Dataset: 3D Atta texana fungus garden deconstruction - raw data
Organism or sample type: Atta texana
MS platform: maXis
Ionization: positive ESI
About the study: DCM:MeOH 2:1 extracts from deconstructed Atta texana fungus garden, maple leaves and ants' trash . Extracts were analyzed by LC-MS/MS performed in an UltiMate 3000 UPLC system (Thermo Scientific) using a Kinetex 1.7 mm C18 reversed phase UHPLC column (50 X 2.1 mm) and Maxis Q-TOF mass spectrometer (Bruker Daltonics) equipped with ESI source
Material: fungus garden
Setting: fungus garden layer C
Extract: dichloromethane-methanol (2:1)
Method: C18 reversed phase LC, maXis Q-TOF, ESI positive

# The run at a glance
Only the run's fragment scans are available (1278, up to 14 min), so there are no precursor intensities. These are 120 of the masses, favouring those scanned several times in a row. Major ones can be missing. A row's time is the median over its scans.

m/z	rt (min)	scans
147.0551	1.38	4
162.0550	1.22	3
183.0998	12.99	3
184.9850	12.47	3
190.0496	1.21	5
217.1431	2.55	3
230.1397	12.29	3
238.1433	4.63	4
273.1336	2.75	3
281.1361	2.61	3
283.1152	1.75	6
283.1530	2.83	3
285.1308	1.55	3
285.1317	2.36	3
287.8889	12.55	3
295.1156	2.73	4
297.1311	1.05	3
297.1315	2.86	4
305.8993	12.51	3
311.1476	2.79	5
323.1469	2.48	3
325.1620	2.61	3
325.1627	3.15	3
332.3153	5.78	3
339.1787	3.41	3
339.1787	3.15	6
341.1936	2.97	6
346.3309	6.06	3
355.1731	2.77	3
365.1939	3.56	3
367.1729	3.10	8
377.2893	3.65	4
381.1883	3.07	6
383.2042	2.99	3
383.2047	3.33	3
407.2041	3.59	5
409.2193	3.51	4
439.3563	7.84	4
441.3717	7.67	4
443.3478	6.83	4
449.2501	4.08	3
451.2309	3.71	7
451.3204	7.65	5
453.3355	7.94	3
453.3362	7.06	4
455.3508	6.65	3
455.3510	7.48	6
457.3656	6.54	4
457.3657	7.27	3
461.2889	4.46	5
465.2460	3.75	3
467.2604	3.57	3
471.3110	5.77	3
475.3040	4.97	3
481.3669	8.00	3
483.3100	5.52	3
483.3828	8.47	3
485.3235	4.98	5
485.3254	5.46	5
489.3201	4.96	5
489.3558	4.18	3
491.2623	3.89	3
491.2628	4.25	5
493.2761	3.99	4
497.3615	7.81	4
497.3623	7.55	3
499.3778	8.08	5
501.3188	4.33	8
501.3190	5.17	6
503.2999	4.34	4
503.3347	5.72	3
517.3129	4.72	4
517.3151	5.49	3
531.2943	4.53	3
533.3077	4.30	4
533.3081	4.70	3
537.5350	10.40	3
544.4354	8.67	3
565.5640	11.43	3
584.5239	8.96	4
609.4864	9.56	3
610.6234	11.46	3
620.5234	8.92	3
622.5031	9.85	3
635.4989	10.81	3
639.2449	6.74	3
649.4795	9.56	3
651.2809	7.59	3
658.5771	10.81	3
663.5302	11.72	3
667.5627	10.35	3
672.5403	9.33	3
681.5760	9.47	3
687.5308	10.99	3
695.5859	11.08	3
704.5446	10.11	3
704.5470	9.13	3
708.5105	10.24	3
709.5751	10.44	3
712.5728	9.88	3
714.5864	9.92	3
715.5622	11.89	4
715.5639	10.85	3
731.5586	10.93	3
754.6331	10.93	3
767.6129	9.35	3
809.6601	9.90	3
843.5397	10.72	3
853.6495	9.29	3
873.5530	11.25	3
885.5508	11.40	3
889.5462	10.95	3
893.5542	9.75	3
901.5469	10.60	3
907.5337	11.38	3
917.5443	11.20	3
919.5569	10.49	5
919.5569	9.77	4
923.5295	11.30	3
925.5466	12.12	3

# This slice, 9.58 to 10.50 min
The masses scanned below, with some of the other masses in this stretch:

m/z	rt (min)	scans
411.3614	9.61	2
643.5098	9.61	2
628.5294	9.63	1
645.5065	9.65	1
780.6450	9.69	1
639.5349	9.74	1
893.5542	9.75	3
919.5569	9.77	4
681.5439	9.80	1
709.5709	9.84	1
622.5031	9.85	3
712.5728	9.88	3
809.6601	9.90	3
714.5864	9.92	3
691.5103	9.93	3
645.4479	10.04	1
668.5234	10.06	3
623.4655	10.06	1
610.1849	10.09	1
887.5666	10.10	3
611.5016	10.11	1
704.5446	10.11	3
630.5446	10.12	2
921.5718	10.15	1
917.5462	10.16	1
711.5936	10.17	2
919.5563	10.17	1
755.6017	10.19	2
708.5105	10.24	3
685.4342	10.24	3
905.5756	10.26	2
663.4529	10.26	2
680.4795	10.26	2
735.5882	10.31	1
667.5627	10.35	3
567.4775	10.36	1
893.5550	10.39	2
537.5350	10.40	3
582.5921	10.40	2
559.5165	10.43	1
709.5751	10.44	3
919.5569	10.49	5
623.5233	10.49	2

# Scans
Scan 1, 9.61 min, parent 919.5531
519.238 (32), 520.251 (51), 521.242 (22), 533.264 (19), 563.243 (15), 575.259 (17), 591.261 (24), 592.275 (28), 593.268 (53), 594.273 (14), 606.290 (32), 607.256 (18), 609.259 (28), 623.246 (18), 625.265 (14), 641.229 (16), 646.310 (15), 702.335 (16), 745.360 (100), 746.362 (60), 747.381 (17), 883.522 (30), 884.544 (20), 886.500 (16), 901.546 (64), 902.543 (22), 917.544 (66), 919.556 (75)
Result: Tentative composition C55H75N4O8+. This scan alone may not settle the call.
Peak formulas, by exact mass: 520.251 = C25H36N4O8+• | 533.264 = C31H37N2O6+ | 563.243 = C36H35O6+ | 575.259 = C32H37N3O7+• | 591.261 = C35H35N4O5+ | 592.275 = C33H40N2O8+• | 606.290 = C34H42N2O8+• | 607.256 = C35H35N4O6+ | 609.259 = C36H37N2O7+ | 623.246 = C35H35N4O7+ | 625.265 = C35H37N4O7+ | 646.310 = C36H44N3O8+ | 745.360 = C46H51NO8+• | 884.544 = C55H72N4O6+• | 901.546 = C55H73N4O7+ loss of H2O | 919.556 = C55H75N4O8+ precursor

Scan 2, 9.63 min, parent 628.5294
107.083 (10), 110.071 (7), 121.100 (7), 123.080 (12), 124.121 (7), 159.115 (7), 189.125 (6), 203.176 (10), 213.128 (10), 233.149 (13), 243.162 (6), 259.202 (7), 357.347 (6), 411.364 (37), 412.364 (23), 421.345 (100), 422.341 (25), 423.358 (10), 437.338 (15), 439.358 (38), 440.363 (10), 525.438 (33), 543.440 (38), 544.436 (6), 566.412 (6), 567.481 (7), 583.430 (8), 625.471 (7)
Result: Tentative composition C40H70NO4+.

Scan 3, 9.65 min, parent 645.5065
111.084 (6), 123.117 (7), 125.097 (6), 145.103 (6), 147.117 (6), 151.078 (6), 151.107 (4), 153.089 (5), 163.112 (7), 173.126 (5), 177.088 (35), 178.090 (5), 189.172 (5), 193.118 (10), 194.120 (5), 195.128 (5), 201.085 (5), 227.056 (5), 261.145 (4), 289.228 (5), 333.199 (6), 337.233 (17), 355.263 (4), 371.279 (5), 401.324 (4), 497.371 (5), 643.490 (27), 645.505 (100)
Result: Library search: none. No formula scored well. By mass alone: 163.112 C11H15O+, 151.107 C5H15N2O3+, 123.117 C9H15+.

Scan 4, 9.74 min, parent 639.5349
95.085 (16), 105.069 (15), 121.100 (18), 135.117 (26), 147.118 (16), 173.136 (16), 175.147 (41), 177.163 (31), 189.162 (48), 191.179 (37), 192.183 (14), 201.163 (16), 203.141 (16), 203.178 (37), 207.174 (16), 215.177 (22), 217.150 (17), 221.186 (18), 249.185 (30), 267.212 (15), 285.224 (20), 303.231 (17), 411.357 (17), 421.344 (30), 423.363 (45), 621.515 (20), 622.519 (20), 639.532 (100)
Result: Tentative composition C42H71O4+.

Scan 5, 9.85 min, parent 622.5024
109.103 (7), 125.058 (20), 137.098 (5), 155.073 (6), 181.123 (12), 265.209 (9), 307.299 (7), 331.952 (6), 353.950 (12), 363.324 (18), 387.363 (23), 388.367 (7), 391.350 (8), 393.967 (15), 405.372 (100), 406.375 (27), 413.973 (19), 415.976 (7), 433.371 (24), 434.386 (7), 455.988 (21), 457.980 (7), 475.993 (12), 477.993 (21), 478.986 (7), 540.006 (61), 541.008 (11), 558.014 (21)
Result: Tentative composition C37H68NO6+. This scan alone may not settle the call.

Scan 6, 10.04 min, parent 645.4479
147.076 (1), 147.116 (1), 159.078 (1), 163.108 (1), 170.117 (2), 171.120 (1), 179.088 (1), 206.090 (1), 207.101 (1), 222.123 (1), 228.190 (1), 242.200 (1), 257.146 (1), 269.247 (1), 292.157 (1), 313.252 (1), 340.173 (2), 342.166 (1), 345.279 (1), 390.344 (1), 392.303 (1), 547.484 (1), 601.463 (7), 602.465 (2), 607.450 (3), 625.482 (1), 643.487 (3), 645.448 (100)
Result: Tentative composition C40H62NaO5+. Another ion of the same compound would help confirm this.

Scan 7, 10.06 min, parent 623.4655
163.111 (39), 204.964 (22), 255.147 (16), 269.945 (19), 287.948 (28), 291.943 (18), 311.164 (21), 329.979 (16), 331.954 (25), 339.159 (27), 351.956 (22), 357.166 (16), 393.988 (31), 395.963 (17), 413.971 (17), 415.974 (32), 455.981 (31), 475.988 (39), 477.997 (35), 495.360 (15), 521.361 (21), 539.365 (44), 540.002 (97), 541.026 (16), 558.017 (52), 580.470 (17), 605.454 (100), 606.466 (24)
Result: Tentative composition C40H63O5+.

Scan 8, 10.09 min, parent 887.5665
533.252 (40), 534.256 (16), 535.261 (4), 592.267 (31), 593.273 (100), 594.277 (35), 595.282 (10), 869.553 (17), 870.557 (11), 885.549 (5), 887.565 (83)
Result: C55H75N4O6+; most likely C55H74N4O6 as [M+H]+. No structure assigned.
Peak formulas, by exact mass: 533.252 = C33H33N4O3+ | 592.267 = C37H38NO6+ | 593.273 = C35H37N4O5+ | 869.553 = C55H73N4O5+ loss of H2O | 887.565 = C55H75N4O6+ precursor

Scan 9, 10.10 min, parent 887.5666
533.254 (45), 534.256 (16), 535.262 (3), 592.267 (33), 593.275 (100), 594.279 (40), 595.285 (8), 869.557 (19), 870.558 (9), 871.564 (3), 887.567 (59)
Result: C55H75N4O6+; most likely C55H74N4O6 as [M+H]+. No structure assigned.
Peak formulas, by exact mass: 533.254 = C33H33N4O3+ | 592.267 = C37H38NO6+ | 593.275 = C35H37N4O5+ | 869.557 = C55H73N4O5+ loss of H2O | 887.567 = C55H75N4O6+ precursor

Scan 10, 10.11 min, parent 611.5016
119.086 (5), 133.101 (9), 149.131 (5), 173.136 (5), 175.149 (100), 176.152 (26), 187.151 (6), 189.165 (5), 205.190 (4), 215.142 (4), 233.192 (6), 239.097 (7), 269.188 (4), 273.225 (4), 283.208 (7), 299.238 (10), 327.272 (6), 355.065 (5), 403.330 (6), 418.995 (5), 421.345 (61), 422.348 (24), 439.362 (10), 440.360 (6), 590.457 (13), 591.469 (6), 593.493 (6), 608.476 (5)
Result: Composition C40H67O4+; not identified further.
Peak formulas, by exact mass: 119.086 = C9H11+ | 175.149 = C13H19+ | 215.142 = C15H19O+ | 299.238 = C21H31O+ | 421.345 = C30H45O+ loss of C10H22O3 | 593.493 = C40H65O3+ loss of H2O

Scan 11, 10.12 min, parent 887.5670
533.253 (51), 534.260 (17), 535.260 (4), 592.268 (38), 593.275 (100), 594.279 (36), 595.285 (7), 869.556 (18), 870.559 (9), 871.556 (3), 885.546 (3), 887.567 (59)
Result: C55H75N4O6+; most likely C55H74N4O6 as [M+H]+. No structure assigned. Likely class: Tetrapyrroles and derivatives.
Peak formulas, by exact mass: 533.253 = C33H33N4O3+ | 592.268 = C37H38NO6+ | 593.275 = C35H37N4O5+ | 869.556 = C55H73N4O5+ loss of H2O | 887.567 = C55H75N4O6+ precursor

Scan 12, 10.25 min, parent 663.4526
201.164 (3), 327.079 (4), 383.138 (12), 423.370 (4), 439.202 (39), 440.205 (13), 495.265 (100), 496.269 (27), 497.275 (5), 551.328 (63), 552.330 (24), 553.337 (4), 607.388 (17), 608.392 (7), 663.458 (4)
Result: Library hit: Tris(2,4-di-tert-butylphenyl)phosphate; C42H63O4P; [M+H]+; CC(C)(C)c1ccc(OP(=O)(Oc2ccc(C(C)(C)C)cc2C(C)(C)C)Oc2ccc(C(C)(C)C)cc2C(C)(C)C)c(C(C)(C)C)c1. Isomers are not excluded.
Peak formulas, by exact mass: 439.202 = C26H32O4P+ | 495.265 = C30H40O4P+ loss of C12H24 | 551.328 = C34H48O4P+ loss of C8H16 | 607.388 = C38H56O4P+ loss of C4H8 | 663.458 = C42H64O4P+ precursor

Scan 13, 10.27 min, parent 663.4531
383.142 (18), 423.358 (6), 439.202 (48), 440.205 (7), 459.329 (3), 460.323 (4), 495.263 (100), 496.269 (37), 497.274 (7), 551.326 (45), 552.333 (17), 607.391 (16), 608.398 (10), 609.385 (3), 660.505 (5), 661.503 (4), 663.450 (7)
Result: [M+H]+, C42H63O4P, c1(C(C)(C)C)cc(C(C)(C)C)ccc1OP(=O)(Oc1ccc(C(C)(C)C)cc1C(C)(C)C)Oc1ccc(C(C)(C)C)cc1C(C)(C)C, Tris(2,4-di-tert-butylphenyl)phosphate [level 2] Stereochemistry is not determined.
Peak formulas, by exact mass: 383.142 = C22H24O4P+ | 439.202 = C26H32O4P+ | 495.263 = C30H40O4P+ loss of C12H24 | 551.326 = C34H48O4P+ loss of C8H16 | 607.391 = C38H56O4P+ loss of C4H8 | 608.398 = C38H57O4P+• | 663.450 = C42H64O4P+ precursor

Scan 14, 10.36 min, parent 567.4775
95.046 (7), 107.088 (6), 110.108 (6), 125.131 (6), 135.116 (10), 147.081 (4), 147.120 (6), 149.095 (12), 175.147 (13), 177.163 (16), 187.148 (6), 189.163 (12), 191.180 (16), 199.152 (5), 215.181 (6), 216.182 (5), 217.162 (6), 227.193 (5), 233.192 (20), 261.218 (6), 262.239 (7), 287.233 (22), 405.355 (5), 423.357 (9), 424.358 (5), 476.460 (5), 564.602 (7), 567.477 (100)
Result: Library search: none. No formula scored well.

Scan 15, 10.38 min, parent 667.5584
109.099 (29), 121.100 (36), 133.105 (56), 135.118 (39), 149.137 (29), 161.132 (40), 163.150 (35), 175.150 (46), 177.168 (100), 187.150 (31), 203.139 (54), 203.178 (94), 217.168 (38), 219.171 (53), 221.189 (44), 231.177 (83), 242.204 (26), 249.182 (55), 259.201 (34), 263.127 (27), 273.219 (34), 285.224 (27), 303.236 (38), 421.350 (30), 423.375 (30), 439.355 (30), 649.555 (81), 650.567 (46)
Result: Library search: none. No formula scored well. By mass alone: 161.132 C12H17+.

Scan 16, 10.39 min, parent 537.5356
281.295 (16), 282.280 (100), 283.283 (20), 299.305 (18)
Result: [M+H]+ of C34H68N2O2; a weak lead is N-[2-(hexadecanoylamino)ethyl]hexadecanamide, CCCCCCCCCCCCCCCC(=O)NCCNC(=O)CCCCCCCCCCCCCCC or something close to it.
Peak formulas, by exact mass: 281.295 = C18H37N2+ | 282.280 = C18H36NO+ | 299.305 = C18H39N2O+

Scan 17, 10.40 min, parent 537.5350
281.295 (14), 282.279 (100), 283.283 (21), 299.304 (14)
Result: [M+H]+ of C34H68N2O2; a weak lead is N-[2-(hexadecanoylamino)ethyl]hexadecanamide, CCCCCCCCCCCCCCCC(=O)NCCNC(=O)CCCCCCCCCCCCCCC or something close to it. Likely class: Fatty Acyls.
Peak formulas, by exact mass: 281.295 = C18H37N2+ | 282.279 = C18H36NO+ | 299.304 = C18H39N2O+

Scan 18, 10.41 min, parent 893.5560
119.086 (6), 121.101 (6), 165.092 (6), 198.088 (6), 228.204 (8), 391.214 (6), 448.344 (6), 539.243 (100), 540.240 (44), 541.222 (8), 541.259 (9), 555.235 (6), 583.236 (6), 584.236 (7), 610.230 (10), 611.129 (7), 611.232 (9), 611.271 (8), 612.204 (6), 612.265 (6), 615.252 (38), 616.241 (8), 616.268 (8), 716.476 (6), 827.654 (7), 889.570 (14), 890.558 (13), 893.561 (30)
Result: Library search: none. No formula scored well. By mass alone: 119.086 C9H11+.

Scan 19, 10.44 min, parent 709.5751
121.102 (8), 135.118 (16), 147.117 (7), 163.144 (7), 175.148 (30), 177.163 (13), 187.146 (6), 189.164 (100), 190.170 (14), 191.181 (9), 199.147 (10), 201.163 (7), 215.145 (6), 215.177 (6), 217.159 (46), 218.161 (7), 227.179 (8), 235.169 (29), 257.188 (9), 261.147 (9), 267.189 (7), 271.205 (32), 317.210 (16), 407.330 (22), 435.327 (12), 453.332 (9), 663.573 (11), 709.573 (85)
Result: [M+H]+ of C46H76O5; a weak lead is CCCCCCCCCCCCCCCC(=O)OC1CCC2(C)C(CCC3(C)C2C(=O)C=C2C4CC(C)(C(=O)O)CCC4(C)CCC23C)C1(C)C or something close to it.
Peak formulas, by exact mass: 175.148 = C13H19+ | 177.163 = C13H21+ | 189.164 = C14H21+ | 201.163 = C15H21+ | 217.159 = C15H21O+ | 227.179 = C17H23+ | 235.169 = C15H23O2+ | 261.147 = C16H21O3+ | 271.205 = C19H27O+ | 317.210 = C20H29O3+ | 407.330 = C29H43O+ | 435.327 = C30H43O2+ | 663.573 = C45H75O3+ loss of CH2O2 | 709.573 = C46H77O5+ precursor
Candidates for C46H76O5 [M+H]+, with the chance of each: CCCCCCCCCCCCCCCC(=O)OC1CCC2(C)C(CCC3(C)C2C(=O)C=C2C4CC(C)(C(=O)O)CCC4(C)CCC23C)C1(C)C, p=0.33 | CCCCCCCCCCCCCCCC(=O)OC1CCC2(C)C(CCC3(C)C2C(=O)C=C2C4CC(C)(C)CCC4(C(=O)O)CCC23C)C1(C)C (in silico), p=0.03 | something else, p=0.64

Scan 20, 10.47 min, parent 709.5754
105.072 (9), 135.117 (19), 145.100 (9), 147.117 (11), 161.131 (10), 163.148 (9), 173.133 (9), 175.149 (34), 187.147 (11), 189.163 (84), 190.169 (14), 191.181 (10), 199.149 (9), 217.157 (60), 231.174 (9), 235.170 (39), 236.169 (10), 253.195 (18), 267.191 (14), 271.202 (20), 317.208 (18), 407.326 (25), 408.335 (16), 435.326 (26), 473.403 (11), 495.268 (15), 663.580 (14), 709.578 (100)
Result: C46H77O5+; most likely C46H76O5 as [M+H]+. No structure assigned.

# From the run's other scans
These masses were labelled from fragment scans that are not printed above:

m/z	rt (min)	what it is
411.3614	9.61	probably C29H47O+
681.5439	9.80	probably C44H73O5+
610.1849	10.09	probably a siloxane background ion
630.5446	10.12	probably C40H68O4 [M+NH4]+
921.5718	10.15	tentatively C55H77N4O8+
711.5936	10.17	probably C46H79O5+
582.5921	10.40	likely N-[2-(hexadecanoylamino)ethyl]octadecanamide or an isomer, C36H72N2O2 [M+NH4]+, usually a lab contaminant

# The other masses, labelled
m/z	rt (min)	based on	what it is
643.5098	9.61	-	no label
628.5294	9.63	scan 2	tentatively C40H70NO4+
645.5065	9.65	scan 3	no label
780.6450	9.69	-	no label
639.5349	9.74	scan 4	tentatively C42H71O4+
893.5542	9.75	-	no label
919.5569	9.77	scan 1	tentatively C55H75N4O8+
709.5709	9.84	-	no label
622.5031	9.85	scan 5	tentatively C37H68NO6+
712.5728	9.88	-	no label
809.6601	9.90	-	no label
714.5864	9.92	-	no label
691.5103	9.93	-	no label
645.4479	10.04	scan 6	tentatively C40H62NaO5+
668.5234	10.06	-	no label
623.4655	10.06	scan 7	tentatively C40H63O5+
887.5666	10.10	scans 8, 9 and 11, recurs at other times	probably C55H74N4O6 [M+H]+ (perhaps background, or a peak's tail)
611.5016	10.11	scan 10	C40H67O4+
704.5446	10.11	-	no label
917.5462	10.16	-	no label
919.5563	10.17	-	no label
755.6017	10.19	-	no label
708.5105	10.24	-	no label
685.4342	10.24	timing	probably [M+Na]+ of the molecule that gives 663.4529 (putatively Tris(2,4-di-tert-butylphenyl)phosphate), usually a lab contaminant
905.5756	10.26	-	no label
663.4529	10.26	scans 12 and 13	putatively Tris(2,4-di-tert-butylphenyl)phosphate, C42H63O4P [M+H]+, usually a lab contaminant
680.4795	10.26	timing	probably [M+NH4]+ of the molecule that gives 663.4529 (putatively Tris(2,4-di-tert-butylphenyl)phosphate), usually a lab contaminant
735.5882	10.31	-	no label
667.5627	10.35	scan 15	no label
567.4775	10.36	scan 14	no label
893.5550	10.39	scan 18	no label
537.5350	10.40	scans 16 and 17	tentatively N-[2-(hexadecanoylamino)ethyl]hexadecanamide or an isomer, C34H68N2O2 [M+H]+, usually a lab contaminant
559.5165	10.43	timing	probably [M+Na]+ of the molecule that gives 537.5350 (tentatively N-[2-(hexadecanoylamino)ethyl]hexadecanamide or an isomer), usually a lab contaminant
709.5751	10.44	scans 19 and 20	tentatively CCCCCCCCCCCCCCCC(=O)OC1CCC2(C)C(CCC3(C)C2C(=O)C=C2C4CC(C)(C(=O)O)CCC4(C)CCC23C)C1(C)C or an isomer, C46H76O5 [M+H]+
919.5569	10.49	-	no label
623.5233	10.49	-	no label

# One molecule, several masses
- At 10.26 min, 3 masses probably come from one molecule, putatively Tris(2,4-di-tert-butylphenyl)phosphate (C42H63O4P), usually a lab contaminant: 663.4529 [M+H]+, 685.4342 [M+Na]+ and 680.4795 [M+NH4]+.
- At 10.40 min, 2 masses probably come from one molecule, tentatively N-[2-(hexadecanoylamino)ethyl]hexadecanamide or an isomer (C34H68N2O2), usually a lab contaminant: 537.5350 [M+H]+ and 559.5165 [M+Na]+.